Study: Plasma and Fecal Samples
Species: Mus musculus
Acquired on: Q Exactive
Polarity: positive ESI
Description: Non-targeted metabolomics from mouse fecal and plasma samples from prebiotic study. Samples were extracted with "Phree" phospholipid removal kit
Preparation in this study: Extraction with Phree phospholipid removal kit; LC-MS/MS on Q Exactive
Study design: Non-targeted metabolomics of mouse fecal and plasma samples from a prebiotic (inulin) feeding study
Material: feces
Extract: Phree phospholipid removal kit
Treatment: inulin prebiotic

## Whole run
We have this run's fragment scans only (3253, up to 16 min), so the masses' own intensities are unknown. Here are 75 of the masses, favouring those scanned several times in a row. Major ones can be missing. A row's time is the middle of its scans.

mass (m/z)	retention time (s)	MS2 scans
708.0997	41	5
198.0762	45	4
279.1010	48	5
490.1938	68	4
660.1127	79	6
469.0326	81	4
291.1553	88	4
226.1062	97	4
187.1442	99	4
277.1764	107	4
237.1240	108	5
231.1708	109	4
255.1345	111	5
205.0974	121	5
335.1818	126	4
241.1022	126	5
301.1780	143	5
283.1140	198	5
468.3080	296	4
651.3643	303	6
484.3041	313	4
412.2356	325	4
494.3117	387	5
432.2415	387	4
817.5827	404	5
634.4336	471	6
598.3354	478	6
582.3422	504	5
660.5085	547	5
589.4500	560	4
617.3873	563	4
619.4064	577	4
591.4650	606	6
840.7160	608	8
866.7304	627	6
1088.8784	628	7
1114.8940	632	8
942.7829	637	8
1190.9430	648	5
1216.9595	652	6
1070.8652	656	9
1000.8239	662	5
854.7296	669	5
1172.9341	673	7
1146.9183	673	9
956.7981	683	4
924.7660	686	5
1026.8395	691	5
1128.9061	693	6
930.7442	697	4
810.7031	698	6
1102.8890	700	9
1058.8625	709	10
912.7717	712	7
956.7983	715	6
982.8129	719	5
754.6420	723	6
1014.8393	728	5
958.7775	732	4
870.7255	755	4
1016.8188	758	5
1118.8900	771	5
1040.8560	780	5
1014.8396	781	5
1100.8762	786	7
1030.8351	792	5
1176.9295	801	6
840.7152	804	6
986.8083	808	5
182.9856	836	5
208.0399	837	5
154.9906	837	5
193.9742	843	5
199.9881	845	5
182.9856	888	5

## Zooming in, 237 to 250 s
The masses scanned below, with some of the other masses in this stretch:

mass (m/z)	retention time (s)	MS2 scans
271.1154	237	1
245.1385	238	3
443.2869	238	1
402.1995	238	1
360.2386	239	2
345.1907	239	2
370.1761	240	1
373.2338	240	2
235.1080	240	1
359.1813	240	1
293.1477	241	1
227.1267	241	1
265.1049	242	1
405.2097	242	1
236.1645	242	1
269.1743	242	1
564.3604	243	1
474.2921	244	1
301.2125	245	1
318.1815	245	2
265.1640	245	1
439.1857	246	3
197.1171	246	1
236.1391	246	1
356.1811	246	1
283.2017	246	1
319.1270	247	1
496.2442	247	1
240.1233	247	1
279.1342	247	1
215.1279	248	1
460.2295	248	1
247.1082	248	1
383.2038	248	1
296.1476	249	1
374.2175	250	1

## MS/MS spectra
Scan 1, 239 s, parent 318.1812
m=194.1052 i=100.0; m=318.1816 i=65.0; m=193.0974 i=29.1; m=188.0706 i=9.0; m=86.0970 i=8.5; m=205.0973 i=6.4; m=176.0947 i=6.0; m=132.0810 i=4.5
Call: Best ion formula, uncertain: C17H24N3O3+. (p = 0.82).
Fragment ions: 318.1816: precursor; 205.0973: C11H13N2O2+; 194.1052: C10H14N2O2+•; 193.0974: C10H13N2O2+; 188.0706: C11H10NO2+; 132.0810: C9H10N+; 86.0970: C5H12N+

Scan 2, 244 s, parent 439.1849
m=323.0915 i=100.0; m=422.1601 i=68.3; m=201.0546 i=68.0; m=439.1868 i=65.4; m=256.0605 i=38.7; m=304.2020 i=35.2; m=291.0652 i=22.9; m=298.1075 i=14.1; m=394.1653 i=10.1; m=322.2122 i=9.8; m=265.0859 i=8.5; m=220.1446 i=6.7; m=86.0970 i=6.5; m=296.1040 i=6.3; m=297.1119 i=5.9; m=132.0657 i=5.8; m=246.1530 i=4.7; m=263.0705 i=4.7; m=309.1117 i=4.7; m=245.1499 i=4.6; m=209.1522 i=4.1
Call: The ion is C24H27N2O6+. (p = 0.97).
Fragment ions: 439.1868: precursor; 422.1601: C24H24NO6+; 394.1653: C23H24NO5+; 323.0915: C19H15O5+; 309.1117: C19H17O4+; 298.1075: C17H16NO4+; 297.1119: C18H17O4+; 291.0652: C18H11O4+; 265.0859: C17H13O3+; 263.0705: C17H11O3+; 256.0605: C14H10NO4+; 201.0546: C12H9O3+; 132.0657: C5H10NO3+; 86.0970: C5H12N+

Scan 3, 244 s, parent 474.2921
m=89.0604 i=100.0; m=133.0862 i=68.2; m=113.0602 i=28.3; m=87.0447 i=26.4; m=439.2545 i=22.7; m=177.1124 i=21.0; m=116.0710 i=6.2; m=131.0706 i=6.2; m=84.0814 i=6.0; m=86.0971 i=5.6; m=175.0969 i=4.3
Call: Likely formula C20H40O11 ([M+NH4]+, ion C20H44NO11+). (p = 0.89).
Fragment ions: 439.2545: C20H39O10+; 177.1124: C8H17O4+; 175.0969: C8H15O4+; 133.0862: C6H13O3+; 131.0706: C6H11O3+; 113.0602: C6H9O2+; 89.0604: C4H9O2+; 87.0447: C4H7O2+
Chance of each structure for C20H40O11 [M+NH4]+: O=C(O)CCCOCCOCCOCCOCCOCCOCCOCCOCCO (in silico), p=0.07; COC(=O)CCOCCOCCOCCOCCOCCOCCOCCOCCO, p=0.06; something else, p=0.87

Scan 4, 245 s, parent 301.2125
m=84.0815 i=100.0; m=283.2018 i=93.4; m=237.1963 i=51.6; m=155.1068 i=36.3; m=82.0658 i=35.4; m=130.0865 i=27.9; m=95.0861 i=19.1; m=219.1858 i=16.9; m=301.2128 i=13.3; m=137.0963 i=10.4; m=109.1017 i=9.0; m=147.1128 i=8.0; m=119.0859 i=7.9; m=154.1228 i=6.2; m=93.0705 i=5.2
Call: Likely formula C15H28N2O4 ([M+H]+, ion C15H29N2O4+). (p = 0.85). Likely class: Carboxylic acids and derivatives.
Fragment ions: 301.2128: precursor; 283.2018: C15H27N2O3+; 237.1963: C14H25N2O+; 219.1858: C14H23N2+; 155.1068: C9H15O2+; 154.1228: C9H16NO+; 147.1128: C6H15N2O2+; 137.0963: C9H13O+; 130.0865: C6H12NO2+; 119.0859: C9H11+; 109.1017: C8H13+; 95.0861: C7H11+; 93.0705: C7H9+; 84.0815: C5H10N+; 82.0658: C5H8N+

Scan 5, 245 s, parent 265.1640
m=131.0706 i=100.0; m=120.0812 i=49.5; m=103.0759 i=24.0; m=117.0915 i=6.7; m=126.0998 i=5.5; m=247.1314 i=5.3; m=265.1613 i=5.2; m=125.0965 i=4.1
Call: Low-mass fragments fit 131.0706 C6H11O3+, 117.0915 C6H13O2+, 103.0759 C5H11O2+.

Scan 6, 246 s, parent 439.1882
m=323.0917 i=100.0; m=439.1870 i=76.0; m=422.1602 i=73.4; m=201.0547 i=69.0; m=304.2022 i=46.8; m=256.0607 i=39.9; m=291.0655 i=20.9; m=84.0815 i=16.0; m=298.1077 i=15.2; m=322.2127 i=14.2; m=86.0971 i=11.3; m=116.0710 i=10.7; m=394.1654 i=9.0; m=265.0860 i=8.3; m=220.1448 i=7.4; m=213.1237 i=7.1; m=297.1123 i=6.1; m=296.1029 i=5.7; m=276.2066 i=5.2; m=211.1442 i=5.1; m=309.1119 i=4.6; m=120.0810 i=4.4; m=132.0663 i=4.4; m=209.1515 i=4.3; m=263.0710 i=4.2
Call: The ion is C24H27N2O6+. This scan alone may not settle the call. (p = 0.94).
Fragment ions: 439.1870: precursor; 422.1602: C24H24NO6+; 394.1654: C23H24NO5+; 323.0917: C19H15O5+; 309.1119: C19H17O4+; 298.1077: C17H16NO4+; 297.1123: C18H17O4+; 291.0655: C18H11O4+; 265.0860: C17H13O3+; 263.0710: C17H11O3+; 256.0607: C14H10NO4+; 213.1237: C10H17N2O3+; 211.1442: C11H19N2O2+; 201.0547: C12H9O3+; 132.0663: C5H10NO3+; 120.0810: C8H10N+; 116.0710: C5H10NO2+; 86.0971: C5H12N+; 84.0815: C5H10N+

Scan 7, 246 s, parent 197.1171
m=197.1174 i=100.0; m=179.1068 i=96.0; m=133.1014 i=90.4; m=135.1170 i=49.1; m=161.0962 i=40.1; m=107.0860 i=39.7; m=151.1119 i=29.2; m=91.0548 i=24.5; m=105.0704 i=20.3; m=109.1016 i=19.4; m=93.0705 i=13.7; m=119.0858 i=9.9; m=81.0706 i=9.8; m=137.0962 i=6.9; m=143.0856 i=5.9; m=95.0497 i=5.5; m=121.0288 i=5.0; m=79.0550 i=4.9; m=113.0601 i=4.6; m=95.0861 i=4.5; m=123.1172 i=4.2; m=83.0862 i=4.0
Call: Putatively Loliolide (C11H16O3, [M+H]+): CC1(C)CC(O)CC2(C)OC(=O)C=C12. Compound class: Organoheterocyclic compounds / Benzofurans.
Fragment ions: 197.1174: precursor; 179.1068: C11H15O2+; 161.0962: C11H13O+; 151.1119: C10H15O+; 143.0856: C11H11+; 137.0962: C9H13O+; 135.1170: C10H15+; 133.1014: C10H13+; 123.1172: C9H15+; 119.0858: C9H11+; 113.0601: C6H9O2+; 109.1016: C8H13+; 107.0860: C8H11+; 105.0704: C8H9+; 95.0861: C7H11+; 95.0497: C6H7O+; 93.0705: C7H9+; 91.0548: C7H7+; 81.0706: C6H9+; 79.0550: C6H7+

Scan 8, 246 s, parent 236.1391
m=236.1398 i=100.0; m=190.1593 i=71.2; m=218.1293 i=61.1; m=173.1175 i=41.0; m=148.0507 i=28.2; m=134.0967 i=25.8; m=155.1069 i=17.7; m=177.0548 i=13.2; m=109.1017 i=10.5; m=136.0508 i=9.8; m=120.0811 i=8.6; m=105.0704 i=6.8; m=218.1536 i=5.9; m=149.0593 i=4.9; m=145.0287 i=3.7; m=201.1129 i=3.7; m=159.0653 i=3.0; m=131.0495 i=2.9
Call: The ion is C12H18N3O2+. (p = 0.91).
Fragment ions: 236.1398: precursor; 218.1293: C12H16N3O+; 155.1069: C9H15O2+; 149.0593: C9H9O2+; 148.0507: C7H6N3O+; 136.0508: C6H6N3O+; 134.0967: C9H12N+; 131.0495: C9H7O+; 120.0811: C8H10N+; 109.1017: C8H13+; 105.0704: C8H9+

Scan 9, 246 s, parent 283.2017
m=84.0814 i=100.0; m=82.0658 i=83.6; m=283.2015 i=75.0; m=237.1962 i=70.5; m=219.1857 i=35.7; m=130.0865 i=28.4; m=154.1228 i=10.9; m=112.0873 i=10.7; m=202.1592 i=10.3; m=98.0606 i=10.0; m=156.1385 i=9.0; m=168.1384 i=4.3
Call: Appears at about the same time as scan 4, and the two masses fit one molecule, C15H28N2O4, as [M+H]+ there and [M+H-H2O]+ here. That would make the ion C15H27N2O3+.
Fragment ions: 283.2015: precursor; 237.1962: C14H25N2O+; 219.1857: C14H23N2+; 202.1592: C14H20N+; 168.1384: C10H18NO+; 156.1385: C9H18NO+; 154.1228: C9H16NO+; 130.0865: C6H12NO2+; 98.0606: C5H8NO+; 84.0814: C5H10N+; 82.0658: C5H8N+

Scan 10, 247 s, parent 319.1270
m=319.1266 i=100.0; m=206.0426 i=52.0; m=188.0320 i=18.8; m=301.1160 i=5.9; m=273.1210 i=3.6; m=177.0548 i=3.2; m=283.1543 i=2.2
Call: Likely formula C14H20N2O5 ([M+Na]+, ion C14H20N2NaO5+). (p = 0.96). Likely class: Carboxylic acids and derivatives.
Fragment ions: 319.1266: precursor; 301.1160: C14H18N2NaO4+; 273.1210: C13H18N2NaO3+; 206.0426: C8H9NNaO4+; 188.0320: C8H7NNaO3+; 177.0548: C10H9O3+
Chance of each structure for C14H20N2O5 [M+Na]+: CCC(C)C(NC(=O)CCCN1C(=O)C=CC1=O)C(=O)O (in silico), p=0.06; CC(C)CC(NC(=O)CCCN1C(=O)C=CC1=O)C(=O)O (in silico), p=0.05; something else, p=0.89

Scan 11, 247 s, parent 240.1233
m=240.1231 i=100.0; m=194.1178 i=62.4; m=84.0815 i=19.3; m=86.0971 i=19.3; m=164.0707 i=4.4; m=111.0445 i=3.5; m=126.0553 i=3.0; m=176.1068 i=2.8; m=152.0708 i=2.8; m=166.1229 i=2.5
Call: Likely formula C12H17NO4 ([M+H]+, ion C12H18NO4+). (p = 0.82). Likely class: Carboxylic acids and derivatives.
Fragment ions: 240.1231: precursor; 194.1178: C11H16NO2+; 176.1068: C11H14NO+; 166.1229: C10H16NO+; 164.0707: C9H10NO2+; 152.0708: C8H10NO2+; 126.0553: C6H8NO2+; 111.0445: C6H7O2+; 86.0971: C5H12N+; 84.0815: C5H10N+

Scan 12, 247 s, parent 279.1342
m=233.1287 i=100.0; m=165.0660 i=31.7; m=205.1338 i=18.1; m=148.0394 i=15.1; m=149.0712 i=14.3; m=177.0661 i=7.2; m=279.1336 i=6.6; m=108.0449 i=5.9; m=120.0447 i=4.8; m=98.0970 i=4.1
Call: The ion is C14H19N2O4+. (p = 0.99). Likely class: Carboxylic acids and derivatives.
Fragment ions: 279.1336: precursor; 233.1287: C13H17N2O2+; 205.1338: C12H17N2O+; 177.0661: C9H9N2O2+; 165.0660: C8H9N2O2+; 149.0712: C8H9N2O+; 148.0394: C8H6NO2+; 120.0447: C7H6NO+; 108.0449: C6H6NO+; 98.0970: C6H12N+

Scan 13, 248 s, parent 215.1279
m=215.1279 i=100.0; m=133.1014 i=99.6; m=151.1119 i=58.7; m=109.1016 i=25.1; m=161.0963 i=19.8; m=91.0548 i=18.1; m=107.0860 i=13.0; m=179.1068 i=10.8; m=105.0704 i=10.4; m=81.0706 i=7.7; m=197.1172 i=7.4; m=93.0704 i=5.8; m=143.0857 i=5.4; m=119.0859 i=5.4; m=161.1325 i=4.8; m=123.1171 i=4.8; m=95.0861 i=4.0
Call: Tentatively the lipid FA 11:2;O2 (C11H18O4, [M+H]+). (p = 0.61).
Fragment ions: 215.1279: precursor; 197.1172: C11H17O3+; 179.1068: C11H15O2+; 161.0963: C11H13O+; 151.1119: C10H15O+; 143.0857: C11H11+; 133.1014: C10H13+; 123.1171: C9H15+; 119.0859: C9H11+; 109.1016: C8H13+; 107.0860: C8H11+; 105.0704: C8H9+; 95.0861: C7H11+; 93.0704: C7H9+; 91.0548: C7H7+; 81.0706: C6H9+

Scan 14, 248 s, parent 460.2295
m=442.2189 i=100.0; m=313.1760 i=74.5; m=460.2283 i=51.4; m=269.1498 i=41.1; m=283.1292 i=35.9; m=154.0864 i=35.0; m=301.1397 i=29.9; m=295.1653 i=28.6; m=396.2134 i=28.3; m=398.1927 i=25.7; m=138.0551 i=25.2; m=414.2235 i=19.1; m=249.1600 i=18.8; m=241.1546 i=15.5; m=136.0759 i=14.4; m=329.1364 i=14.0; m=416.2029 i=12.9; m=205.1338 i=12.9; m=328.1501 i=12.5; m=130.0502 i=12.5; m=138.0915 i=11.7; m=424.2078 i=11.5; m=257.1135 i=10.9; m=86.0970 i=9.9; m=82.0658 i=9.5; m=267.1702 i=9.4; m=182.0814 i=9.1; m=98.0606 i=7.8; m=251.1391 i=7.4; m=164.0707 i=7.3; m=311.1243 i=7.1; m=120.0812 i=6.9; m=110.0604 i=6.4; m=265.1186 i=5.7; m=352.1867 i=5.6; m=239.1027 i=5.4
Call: Best formula C20H33N3O9 as [M+H]+; not identified further.
Fragment ions: 460.2283: precursor; 442.2189: C20H32N3O8+; 424.2078: C20H30N3O7+; 416.2029: C18H30N3O8+; 414.2235: C19H32N3O7+; 398.1927: C18H28N3O7+; 396.2134: C19H30N3O6+; 352.1867: C17H26N3O5+; 329.1364: C14H21N2O7+; 328.1501: C14H22N3O6+; 313.1760: C15H25N2O5+; 311.1243: C14H19N2O6+; 301.1397: C13H21N2O6+; 295.1653: C15H23N2O4+; 283.1292: C13H19N2O5+; 269.1498: C13H21N2O4+; 267.1702: C14H23N2O3+; 265.1186: C13H17N2O4+; 257.1135: C11H17N2O5+; 251.1391: C13H19N2O3+; 249.1600: C14H21N2O2+; 241.1546: C12H21N2O3+; 239.1027: C11H15N2O4+; 205.1338: C12H17N2O+; 182.0814: C9H12NO3+; 164.0707: C9H10NO2+; 154.0864: C8H12NO2+; 138.0915: C8H12NO+; 138.0551: C7H8NO2+; 136.0759: C8H10NO+; 130.0502: C5H8NO3+; 120.0812: C8H10N+; 110.0604: C6H8NO+; 98.0606: C5H8NO+; 86.0970: C5H12N+; 82.0658: C5H8N+

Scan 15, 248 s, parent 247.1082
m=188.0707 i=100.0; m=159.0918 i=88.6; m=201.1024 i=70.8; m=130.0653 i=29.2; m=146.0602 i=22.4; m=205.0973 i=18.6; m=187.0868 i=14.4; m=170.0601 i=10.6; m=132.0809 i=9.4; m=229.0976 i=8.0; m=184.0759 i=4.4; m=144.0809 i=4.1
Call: [M+H]+, C13H14N2O3, CC(=O)NC(Cc1c[nH]c2ccccc12)C(=O)O, N-Acetyltryptophan [level 2]. Class: Organic acids and derivatives / Carboxylic acids and derivatives.
Fragment ions: 229.0976: C13H13N2O2+; 205.0973: C11H13N2O2+; 201.1024: C12H13N2O+; 188.0707: C11H10NO2+ (*C(Cc1c[nH]c2ccccc12)C(=O)O); 187.0868: C11H11N2O+; 184.0759: C12H10NO+; 170.0601: C11H8NO+; 159.0918: C10H11N2+ tryptophan immonium; 146.0602: C9H8NO+; 144.0809: C10H10N+; 132.0809: C9H10N+ (*Cc1c[nH]c2ccccc12); 130.0653: C9H8N+ indolylmethyl (quinolinium)

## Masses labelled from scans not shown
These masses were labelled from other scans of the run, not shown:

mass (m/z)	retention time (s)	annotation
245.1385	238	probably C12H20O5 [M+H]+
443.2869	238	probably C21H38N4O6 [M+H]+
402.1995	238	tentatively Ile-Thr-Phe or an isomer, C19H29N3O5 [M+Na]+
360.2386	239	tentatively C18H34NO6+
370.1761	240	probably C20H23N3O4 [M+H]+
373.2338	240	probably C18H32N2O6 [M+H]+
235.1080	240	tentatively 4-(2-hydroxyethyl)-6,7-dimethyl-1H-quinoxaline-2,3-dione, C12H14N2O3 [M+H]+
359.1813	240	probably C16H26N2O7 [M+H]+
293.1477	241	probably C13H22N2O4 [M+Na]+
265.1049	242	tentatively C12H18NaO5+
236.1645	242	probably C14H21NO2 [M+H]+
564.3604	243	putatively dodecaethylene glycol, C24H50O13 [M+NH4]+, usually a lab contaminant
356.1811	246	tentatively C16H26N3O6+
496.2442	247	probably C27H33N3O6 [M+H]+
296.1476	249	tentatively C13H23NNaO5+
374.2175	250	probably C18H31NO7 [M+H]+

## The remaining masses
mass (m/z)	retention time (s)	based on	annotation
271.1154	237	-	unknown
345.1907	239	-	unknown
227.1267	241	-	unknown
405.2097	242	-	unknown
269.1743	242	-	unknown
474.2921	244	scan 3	probably C20H40O11 [M+NH4]+
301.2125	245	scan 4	probably C15H28N2O4 [M+H]+
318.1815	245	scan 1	tentatively C17H24N3O3+
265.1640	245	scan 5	unknown
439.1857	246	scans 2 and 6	C24H27N2O6+
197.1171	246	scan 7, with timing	putatively Loliolide, C11H16O3 [M+H]+, though it may just be [M+H-H2O]+ of the molecule that gives 215.1279 (tentatively FA 11:2;O2)
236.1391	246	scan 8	C12H18N3O2+
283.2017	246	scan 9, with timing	probably [M+H-H2O]+ of the molecule that gives 301.2125 (C15H28N2O4)
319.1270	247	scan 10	probably C14H20N2O5 [M+Na]+
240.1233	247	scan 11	probably C12H17NO4 [M+H]+
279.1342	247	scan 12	C14H19N2O4+
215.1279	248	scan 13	tentatively FA 11:2;O2, C11H18O4 [M+H]+
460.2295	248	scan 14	probably C20H33N3O9 [M+H]+
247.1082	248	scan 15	putatively N-Acetyltryptophan, C13H14N2O3 [M+H]+
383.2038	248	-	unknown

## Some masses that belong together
- At 245 s, 2 masses probably come from one molecule, C15H28N2O4: 301.2125 [M+H]+ and 283.2017 [M+H-H2O]+.